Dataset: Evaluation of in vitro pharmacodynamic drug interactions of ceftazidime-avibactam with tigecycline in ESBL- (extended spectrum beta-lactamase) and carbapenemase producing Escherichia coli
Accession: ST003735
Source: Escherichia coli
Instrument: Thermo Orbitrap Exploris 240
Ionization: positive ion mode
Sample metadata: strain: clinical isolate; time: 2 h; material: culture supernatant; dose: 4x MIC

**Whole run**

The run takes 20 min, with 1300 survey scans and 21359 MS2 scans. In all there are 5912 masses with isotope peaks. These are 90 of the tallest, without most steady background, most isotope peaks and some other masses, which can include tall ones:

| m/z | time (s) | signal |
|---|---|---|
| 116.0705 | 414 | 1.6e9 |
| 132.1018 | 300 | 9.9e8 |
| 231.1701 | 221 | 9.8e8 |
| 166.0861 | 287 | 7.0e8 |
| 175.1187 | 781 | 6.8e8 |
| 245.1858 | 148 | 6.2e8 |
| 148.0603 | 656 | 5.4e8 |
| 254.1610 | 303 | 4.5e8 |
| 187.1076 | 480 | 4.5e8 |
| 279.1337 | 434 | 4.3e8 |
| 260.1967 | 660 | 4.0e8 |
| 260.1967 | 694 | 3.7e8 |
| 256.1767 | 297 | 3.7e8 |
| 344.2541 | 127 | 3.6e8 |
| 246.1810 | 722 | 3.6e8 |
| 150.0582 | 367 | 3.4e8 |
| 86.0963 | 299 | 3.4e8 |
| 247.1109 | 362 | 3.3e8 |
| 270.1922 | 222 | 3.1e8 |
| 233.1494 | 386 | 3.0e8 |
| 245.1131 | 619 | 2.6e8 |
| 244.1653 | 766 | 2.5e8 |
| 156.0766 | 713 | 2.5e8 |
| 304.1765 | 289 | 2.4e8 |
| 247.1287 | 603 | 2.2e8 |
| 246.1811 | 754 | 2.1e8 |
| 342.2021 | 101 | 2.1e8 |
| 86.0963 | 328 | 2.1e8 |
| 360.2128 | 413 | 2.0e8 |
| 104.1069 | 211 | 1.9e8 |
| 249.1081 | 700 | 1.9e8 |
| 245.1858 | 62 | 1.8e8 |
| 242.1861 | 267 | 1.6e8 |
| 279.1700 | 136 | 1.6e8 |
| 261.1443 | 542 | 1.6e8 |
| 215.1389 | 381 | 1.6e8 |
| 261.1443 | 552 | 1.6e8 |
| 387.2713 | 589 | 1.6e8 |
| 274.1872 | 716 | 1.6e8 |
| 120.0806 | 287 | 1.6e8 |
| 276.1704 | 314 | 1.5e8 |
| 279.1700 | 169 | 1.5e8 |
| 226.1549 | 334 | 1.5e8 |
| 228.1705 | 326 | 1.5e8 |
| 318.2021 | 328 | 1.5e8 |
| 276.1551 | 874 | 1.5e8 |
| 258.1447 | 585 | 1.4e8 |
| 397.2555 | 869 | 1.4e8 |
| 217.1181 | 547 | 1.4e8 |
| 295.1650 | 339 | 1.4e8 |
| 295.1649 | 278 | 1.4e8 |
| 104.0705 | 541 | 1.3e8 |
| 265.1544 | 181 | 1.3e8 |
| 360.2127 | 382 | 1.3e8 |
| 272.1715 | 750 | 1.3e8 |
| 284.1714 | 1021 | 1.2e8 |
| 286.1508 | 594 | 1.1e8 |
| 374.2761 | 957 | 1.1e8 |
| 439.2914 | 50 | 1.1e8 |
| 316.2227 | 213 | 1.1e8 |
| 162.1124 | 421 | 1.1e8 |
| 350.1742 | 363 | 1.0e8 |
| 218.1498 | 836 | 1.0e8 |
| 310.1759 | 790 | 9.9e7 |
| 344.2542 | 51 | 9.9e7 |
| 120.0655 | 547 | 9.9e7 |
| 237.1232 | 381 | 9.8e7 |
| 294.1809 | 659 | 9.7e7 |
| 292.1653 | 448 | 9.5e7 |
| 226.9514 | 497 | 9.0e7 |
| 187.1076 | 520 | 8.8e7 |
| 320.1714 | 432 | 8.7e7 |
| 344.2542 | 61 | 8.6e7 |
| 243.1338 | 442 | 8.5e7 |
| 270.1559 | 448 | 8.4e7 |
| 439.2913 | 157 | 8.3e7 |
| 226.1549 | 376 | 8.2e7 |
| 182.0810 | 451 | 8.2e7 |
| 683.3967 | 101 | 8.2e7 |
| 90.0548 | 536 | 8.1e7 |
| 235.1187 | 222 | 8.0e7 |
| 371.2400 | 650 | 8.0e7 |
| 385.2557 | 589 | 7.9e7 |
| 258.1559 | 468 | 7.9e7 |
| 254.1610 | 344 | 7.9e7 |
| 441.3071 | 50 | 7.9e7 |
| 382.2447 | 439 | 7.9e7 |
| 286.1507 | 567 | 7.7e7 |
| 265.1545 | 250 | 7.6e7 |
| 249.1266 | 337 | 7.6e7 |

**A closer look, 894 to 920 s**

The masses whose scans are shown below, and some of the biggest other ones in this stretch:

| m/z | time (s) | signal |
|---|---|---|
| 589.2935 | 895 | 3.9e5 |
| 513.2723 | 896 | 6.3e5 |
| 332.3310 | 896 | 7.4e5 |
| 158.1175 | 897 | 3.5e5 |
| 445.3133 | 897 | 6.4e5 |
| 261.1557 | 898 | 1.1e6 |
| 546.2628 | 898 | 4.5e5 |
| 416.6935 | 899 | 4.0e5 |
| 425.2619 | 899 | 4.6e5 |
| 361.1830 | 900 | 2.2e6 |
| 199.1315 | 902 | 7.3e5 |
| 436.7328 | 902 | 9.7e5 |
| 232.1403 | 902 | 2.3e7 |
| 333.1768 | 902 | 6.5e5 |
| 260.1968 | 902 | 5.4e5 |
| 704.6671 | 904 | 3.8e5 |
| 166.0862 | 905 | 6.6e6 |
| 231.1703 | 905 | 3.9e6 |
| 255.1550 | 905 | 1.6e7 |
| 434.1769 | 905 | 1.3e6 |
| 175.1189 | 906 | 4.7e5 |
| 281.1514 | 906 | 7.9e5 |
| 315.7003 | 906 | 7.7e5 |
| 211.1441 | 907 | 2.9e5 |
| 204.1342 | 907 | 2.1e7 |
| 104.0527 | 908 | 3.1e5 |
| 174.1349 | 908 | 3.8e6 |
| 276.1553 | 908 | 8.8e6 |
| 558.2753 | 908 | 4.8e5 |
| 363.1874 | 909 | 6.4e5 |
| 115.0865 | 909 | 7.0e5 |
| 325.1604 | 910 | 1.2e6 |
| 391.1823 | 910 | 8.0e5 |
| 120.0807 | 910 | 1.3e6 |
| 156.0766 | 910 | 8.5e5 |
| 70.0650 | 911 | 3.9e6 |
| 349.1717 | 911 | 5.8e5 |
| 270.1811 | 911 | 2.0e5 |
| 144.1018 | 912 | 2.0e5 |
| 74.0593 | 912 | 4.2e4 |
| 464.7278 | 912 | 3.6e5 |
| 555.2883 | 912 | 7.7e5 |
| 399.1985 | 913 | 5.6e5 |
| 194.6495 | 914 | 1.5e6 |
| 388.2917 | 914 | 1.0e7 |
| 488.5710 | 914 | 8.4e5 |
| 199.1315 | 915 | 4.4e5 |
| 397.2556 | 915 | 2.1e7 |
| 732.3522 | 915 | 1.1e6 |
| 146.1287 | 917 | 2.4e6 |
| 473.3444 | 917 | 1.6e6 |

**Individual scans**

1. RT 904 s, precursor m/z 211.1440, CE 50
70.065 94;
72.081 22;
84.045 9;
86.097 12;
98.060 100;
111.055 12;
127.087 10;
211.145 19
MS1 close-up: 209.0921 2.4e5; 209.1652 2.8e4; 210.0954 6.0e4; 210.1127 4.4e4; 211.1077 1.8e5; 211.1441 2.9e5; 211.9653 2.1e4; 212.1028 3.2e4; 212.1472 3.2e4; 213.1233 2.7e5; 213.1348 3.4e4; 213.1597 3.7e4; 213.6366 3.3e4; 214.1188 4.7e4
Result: Composition C11H19N2O2+; not identified further. Likely class: Carboxylic acids and derivatives.
Assigned peaks:
70.065 C4H8N+
72.081 C4H10N+
84.045 C4H6NO+
86.097 C5H12N+
98.060 C5H8NO+
111.055 C5H7N2O+
127.087 C6H11N2O+ (C5H8O lost)
211.145 precursor

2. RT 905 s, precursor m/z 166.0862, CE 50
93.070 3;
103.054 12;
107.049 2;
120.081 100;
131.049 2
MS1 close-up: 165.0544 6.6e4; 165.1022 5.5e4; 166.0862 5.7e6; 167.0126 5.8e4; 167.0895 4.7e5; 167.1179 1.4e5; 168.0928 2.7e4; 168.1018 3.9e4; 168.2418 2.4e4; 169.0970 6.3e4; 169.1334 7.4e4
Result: [M+H]+, C9H11NO2, OC(=O)C(N)Cc1ccccc1, Phenylalanine [level 2]. Compound class: Carboxylic acids and derivatives.
Assigned peaks:
93.070 C7H9+ (C2H3NO2 lost)
103.054 C8H7+ (CH5NO2 lost)
107.049 C7H7O+ (C2H5NO lost)
120.081 C8H10N+ (CH2O2 lost)
131.049 C9H7O+ (H2O + NH3 lost)

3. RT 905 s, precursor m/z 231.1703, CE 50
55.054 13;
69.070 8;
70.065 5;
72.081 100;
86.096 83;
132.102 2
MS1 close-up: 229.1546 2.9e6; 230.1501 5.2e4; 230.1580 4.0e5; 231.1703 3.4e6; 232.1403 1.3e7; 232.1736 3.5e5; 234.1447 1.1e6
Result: Neutral formula C11H22N2O3 ([M+H]+); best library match ValylIsoleucine, SMILES CCC(C)C(NC(=O)C(N)C(C)C)C(=O)O. Isomers are not excluded. Compound class: Carboxylic acids and derivatives.
Assigned peaks:
55.054 C4H7+
70.065 C4H8N+
72.081 C4H10N+
86.096 C5H12N+
132.102 C6H14NO2+ (C5H9NO lost)

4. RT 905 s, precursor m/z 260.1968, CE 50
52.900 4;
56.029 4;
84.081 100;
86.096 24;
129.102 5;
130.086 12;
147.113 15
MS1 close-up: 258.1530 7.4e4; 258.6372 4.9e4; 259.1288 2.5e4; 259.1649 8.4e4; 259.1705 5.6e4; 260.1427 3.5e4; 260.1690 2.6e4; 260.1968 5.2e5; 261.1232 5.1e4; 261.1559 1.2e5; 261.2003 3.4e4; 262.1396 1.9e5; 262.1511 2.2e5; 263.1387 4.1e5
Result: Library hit: H-Lys-Leu-OH; C12H25N3O3; [M+H]+; CC(C)CC(NC(=O)C(N)CCCCN)C(=O)O. Could also be Lysyl-Isoleucine (CCC(C)C(NC(=O)C(N)CCCCN)C(=O)O). (Organic acids and derivatives > Carboxylic acids and derivatives).
Assigned peaks:
84.081 C5H10N+
86.096 C5H12N+
129.102 C6H13N2O+
130.086 C6H12NO2+
147.113 C6H15N2O2+

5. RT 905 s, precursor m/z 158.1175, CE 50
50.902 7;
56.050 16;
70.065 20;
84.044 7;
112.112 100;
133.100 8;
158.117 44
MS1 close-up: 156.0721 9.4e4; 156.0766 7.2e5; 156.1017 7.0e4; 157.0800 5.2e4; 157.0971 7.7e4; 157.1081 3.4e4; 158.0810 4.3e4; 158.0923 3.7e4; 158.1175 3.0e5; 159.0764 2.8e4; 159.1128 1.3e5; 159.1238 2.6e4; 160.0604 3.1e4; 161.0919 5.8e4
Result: Likely formula C8H15NO2 ([M+H]+, ion C8H16NO2+). Likely class: Carboxylic acids and derivatives.
Ranked candidates for C8H15NO2 [M+H]+:
0.18 2-(ethenylamino)-4-methylpentanoic acid, C=CNC(CC(C)C)C(=O)O
0.09 2-methyl-4-(2-methylpropyl)-1,3-oxazolidin-5-one, CC(C)CC1NC(C)OC1=O
0.06 2-(pentylideneamino)propanoic acid, CCCCC=NC(C)C(=O)O
0.05 C=CNC(C(=O)O)C(C)CC (in silico)
0.62 something else
Assigned peaks:
56.050 C3H6N+
70.065 C4H8N+ (C4H8O2 lost)
84.044 C4H6NO+ (C4H10O lost)
112.112 C7H14N+ (CH2O2 lost)
158.117 precursor

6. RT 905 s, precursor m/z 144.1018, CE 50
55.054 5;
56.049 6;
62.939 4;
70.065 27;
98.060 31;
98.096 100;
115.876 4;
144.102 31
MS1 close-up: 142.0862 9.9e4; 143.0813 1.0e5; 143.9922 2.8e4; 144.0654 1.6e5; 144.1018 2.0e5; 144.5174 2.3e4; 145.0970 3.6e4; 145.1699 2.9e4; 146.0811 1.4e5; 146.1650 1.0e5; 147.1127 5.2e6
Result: Composition C7H14NO2+; not identified further.
Assigned peaks:
55.054 C4H7+ (C3H7NO2 lost)
56.049 C3H6N+ (C4H8O2 lost)
70.065 C4H8N+ (C3H6O2 lost)
98.060 C5H8NO+ (C2H6O lost)
98.096 C6H12N+ (CH2O2 lost)
144.102 precursor

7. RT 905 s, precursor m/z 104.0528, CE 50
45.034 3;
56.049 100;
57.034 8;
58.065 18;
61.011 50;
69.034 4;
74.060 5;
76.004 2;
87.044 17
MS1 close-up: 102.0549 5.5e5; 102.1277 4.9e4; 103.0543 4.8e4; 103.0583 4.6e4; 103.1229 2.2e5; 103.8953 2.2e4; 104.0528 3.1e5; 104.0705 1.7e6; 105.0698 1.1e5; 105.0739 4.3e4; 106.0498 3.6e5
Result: Composition C4H10NS+; not identified further. Possibly formed in the source.
Assigned peaks:
56.049 C3H6N+ (CH4S lost)
58.065 C3H8N+ (CH2S lost)
61.011 C2H5S+ (C2H5N lost)

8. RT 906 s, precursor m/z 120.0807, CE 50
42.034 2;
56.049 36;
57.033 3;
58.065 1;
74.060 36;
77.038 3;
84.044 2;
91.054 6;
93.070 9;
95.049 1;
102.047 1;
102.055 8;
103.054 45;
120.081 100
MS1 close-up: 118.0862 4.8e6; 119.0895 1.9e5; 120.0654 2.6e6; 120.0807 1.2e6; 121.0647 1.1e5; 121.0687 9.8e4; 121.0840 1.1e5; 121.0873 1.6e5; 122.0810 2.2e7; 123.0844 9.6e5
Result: Composition C8H10N+; not identified further. Possibly formed in the source.
Assigned peaks:
42.034 C2H4N+ (C6H6 lost)
56.049 C3H6N+ (C5H4 lost)
77.038 C6H5+ (C2H5N lost)
91.054 C7H7+ (CH3N lost)
93.070 C7H9+ (HCN lost)
103.054 C8H7+ (NH3 lost)
120.081 precursor

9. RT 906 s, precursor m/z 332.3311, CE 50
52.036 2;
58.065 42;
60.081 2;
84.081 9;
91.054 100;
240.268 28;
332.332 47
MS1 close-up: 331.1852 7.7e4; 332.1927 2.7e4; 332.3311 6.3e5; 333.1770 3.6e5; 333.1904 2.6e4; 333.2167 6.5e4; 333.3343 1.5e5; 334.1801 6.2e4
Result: Composition C23H42N+; not identified further. Likely class: Benzene and substituted derivatives.
Assigned peaks:
58.065 C3H8N+
84.081 C5H10N+
91.054 C7H7+
240.268 C16H34N+ (C7H8 lost)
332.332 precursor

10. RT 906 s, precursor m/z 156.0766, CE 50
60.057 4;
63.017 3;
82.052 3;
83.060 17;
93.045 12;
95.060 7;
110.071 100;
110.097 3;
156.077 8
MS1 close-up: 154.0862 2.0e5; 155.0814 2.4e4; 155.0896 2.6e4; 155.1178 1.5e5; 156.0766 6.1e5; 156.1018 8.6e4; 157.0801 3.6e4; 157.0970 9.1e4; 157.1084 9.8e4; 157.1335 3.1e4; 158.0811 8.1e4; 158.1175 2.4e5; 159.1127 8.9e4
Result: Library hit: histidine; C6H9N3O2; [M+H]+; [nH]1cncc1CC(N)C(=O)O. Compound class: Carboxylic acids and derivatives.
Assigned peaks:
83.060 C4H7N2+ (C2H3NO2 lost)
93.045 C5H5N2+ (CH5NO2 lost)
95.060 C5H7N2+ (CH3NO2 lost)
110.071 C5H8N3+ histidine immonium
156.077 precursor

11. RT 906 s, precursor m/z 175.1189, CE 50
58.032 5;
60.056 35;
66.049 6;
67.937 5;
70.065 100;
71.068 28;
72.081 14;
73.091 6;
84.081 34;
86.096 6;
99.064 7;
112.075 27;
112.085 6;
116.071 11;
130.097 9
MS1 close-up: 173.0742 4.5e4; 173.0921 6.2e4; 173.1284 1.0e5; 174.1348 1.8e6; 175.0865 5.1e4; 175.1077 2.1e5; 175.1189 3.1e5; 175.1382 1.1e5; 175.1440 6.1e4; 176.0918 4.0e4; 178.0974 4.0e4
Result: Level 3: C6H14N4O2 | [M+H]+ | Arginine or isomer | N=C(N)NCCCC(N)C(=O)O. Class: Organic acids and derivatives > Carboxylic acids and derivatives.
Assigned peaks:
70.065 C4H8N+
72.081 C4H10N+
116.071 C5H10NO2+ (CH5N3 lost)
130.097 C5H12N3O+ (CH3NO lost)

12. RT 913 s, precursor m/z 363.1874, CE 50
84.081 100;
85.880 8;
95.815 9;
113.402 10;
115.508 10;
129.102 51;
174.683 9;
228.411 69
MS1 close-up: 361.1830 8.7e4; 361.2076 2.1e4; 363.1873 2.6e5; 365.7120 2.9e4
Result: Likely formula C14H26N4O7 ([M+H]+, ion C14H27N4O7+).
Assigned peaks:
84.081 C5H10N+
129.102 C6H13N2O+

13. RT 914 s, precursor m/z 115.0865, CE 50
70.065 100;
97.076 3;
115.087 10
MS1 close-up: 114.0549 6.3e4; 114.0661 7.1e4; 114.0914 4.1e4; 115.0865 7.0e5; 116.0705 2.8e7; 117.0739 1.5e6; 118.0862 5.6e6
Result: Composition C5H11N2O+; not identified further. Likely class: Carboxylic acids and derivatives.
Assigned peaks:
70.065 C4H8N+ (CH3NO lost)
115.087 precursor

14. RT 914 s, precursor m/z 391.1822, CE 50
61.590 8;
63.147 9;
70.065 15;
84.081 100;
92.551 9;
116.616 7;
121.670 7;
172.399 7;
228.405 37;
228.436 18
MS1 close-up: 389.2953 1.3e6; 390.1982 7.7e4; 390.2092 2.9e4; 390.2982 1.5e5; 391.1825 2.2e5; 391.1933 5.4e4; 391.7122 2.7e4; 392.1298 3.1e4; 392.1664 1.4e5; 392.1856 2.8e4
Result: Likely formula C15H26N4O8 ([M+H]+, ion C15H27N4O8+). This scan alone may not settle the call.
Ranked candidates for C15H26N4O8 [M+H]+:
0.07 alanyl-gamma-glutamyl-meso-diaminopimelic acid, CC(N)C(=O)NC(CCC(=O)NC(CCCC(N)C(=O)O)C(=O)O)C(=O)O
0.03 CC(N)C(=O)NC(CCC(=O)O)C(=O)NC(CCCC(N)C(=O)O)C(=O)O
0.90 something else
Assigned peaks:
70.065 C4H8N+
84.081 C5H10N+

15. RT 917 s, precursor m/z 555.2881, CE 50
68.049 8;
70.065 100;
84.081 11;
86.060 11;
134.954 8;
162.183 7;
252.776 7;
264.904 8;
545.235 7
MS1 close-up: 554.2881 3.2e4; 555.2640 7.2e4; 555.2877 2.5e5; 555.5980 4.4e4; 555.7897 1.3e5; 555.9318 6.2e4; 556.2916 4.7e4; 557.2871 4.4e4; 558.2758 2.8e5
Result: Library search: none. Formula candidates: C31H43N2O5S+ 0.51. Under C31H43N2O5S+: assigned ions: 86.060 C4H8NO+, 84.081 C5H10N+, 70.065 C4H8N+, 68.049 C4H6N+.

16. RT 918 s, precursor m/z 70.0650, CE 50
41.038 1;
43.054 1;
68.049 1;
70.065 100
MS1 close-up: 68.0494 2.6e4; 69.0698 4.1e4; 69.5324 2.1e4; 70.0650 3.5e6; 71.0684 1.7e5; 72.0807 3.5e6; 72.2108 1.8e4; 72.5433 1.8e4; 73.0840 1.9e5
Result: Composition C4H8N+; not identified further.
Assigned peaks:
41.038 C3H5+ (CH3N lost)
43.054 C3H7+ (HCN lost)
70.065 precursor

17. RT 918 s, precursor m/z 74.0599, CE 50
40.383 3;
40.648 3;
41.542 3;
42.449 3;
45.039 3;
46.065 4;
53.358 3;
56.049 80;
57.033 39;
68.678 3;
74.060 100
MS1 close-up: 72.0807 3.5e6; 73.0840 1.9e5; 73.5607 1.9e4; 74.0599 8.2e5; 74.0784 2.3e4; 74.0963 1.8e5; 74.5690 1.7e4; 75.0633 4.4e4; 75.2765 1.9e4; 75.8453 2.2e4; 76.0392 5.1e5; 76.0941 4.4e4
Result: Likely formula C3H7NO ([M+H]+, ion C3H8NO+).
Ranked candidates for C3H7NO [M+H]+:
0.39 Aminoacetone, CC(=O)CN
0.09 Propanamide, CCC(N)=O
0.03 2-aminoprop-2-en-1-ol, C=C(N)CO
0.49 something else
Assigned peaks:
46.065 C2H8N+ (CO lost)
56.049 C3H6N+ (H2O lost)
57.033 C3H5O+ (NH3 lost)
74.060 precursor

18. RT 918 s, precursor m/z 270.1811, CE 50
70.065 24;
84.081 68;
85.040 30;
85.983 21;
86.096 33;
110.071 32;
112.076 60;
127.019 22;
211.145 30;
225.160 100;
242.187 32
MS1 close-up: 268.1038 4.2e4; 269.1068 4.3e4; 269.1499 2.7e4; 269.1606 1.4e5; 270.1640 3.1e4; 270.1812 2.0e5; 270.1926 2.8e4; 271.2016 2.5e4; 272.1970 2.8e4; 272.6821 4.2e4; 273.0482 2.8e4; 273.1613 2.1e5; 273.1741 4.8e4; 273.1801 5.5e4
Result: Tentative composition C13H24N3O3+.
Assigned peaks:
70.065 C4H8N+
84.081 C5H10N+
85.040 C3H5N2O+
86.096 C5H12N+
110.071 C5H8N3+
112.076 C6H10NO+
211.145 C11H19N2O2+ (C2H5NO lost)
225.160 C12H21N2O2+ (CH3NO lost)
242.187 C12H24N3O2+ (CO lost)

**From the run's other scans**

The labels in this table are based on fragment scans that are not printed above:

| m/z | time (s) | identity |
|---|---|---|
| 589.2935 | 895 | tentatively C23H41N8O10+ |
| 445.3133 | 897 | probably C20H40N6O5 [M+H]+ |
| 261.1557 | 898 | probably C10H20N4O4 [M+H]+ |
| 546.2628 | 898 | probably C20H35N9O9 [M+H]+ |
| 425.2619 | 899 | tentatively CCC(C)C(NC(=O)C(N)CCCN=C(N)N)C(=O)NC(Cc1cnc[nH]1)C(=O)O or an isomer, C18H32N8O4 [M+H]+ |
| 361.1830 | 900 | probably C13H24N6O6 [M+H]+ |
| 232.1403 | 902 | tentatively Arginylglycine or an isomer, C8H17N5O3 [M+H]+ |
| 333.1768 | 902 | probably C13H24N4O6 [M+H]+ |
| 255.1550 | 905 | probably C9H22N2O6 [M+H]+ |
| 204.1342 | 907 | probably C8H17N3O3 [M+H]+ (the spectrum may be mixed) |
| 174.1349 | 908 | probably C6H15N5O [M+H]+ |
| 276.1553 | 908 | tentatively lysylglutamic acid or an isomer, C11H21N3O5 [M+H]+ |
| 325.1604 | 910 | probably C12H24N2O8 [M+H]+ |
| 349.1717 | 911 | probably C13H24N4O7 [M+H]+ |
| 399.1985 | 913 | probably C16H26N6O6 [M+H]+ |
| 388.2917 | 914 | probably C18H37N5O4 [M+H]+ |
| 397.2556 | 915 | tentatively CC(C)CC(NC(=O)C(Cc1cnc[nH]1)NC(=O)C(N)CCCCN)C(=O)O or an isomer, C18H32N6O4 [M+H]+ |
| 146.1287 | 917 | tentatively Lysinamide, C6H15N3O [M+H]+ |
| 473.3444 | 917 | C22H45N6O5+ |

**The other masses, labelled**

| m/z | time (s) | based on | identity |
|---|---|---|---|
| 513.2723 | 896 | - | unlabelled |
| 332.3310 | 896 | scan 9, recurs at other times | C23H42N+ (perhaps background, or a peak's tail) |
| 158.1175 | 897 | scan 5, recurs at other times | probably C8H15NO2 [M+H]+ (perhaps background, or a peak's tail) |
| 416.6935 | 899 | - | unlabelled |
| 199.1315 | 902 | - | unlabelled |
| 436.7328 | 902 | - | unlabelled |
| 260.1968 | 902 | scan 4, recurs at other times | putatively H-Lys-Leu-OH or an isomer, C12H25N3O3 [M+H]+ (perhaps background, or a peak's tail) |
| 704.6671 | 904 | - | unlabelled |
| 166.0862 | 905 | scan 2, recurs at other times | putatively Phenylalanine, C9H11NO2 [M+H]+ (perhaps background, or a peak's tail) |
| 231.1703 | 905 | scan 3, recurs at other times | putatively ValylIsoleucine or an isomer, C11H22N2O3 [M+H]+ (perhaps background, or a peak's tail) |
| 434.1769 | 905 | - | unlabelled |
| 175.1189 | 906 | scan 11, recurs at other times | tentatively Arginine or an isomer, C6H14N4O2 [M+H]+ (perhaps background, or a peak's tail) |
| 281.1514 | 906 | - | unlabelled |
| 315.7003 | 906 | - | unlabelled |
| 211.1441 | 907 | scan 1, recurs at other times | C11H19N2O2+ (perhaps background, or a peak's tail) |
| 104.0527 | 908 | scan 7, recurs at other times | C4H10NS+ (perhaps background, or a peak's tail) |
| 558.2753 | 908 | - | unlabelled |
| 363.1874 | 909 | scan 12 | probably C14H26N4O7 [M+H]+ |
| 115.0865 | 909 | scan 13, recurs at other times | C5H11N2O+ (perhaps background, or a peak's tail) |
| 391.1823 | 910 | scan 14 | probably C15H26N4O8 [M+H]+ |
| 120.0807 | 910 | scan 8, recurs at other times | C8H10N+ (perhaps background, or a peak's tail) |
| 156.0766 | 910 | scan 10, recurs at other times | putatively histidine, C6H9N3O2 [M+H]+ (perhaps background, or a peak's tail) |
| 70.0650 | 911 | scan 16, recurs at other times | C4H8N+ (perhaps background, or a peak's tail) |
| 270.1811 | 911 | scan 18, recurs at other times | tentatively C13H24N3O3+ (perhaps background, or a peak's tail) |
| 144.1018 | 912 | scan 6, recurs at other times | C7H14NO2+ (perhaps background, or a peak's tail) |
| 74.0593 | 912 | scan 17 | probably C3H7NO [M+H]+ |
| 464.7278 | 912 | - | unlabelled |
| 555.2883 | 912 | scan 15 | unlabelled |
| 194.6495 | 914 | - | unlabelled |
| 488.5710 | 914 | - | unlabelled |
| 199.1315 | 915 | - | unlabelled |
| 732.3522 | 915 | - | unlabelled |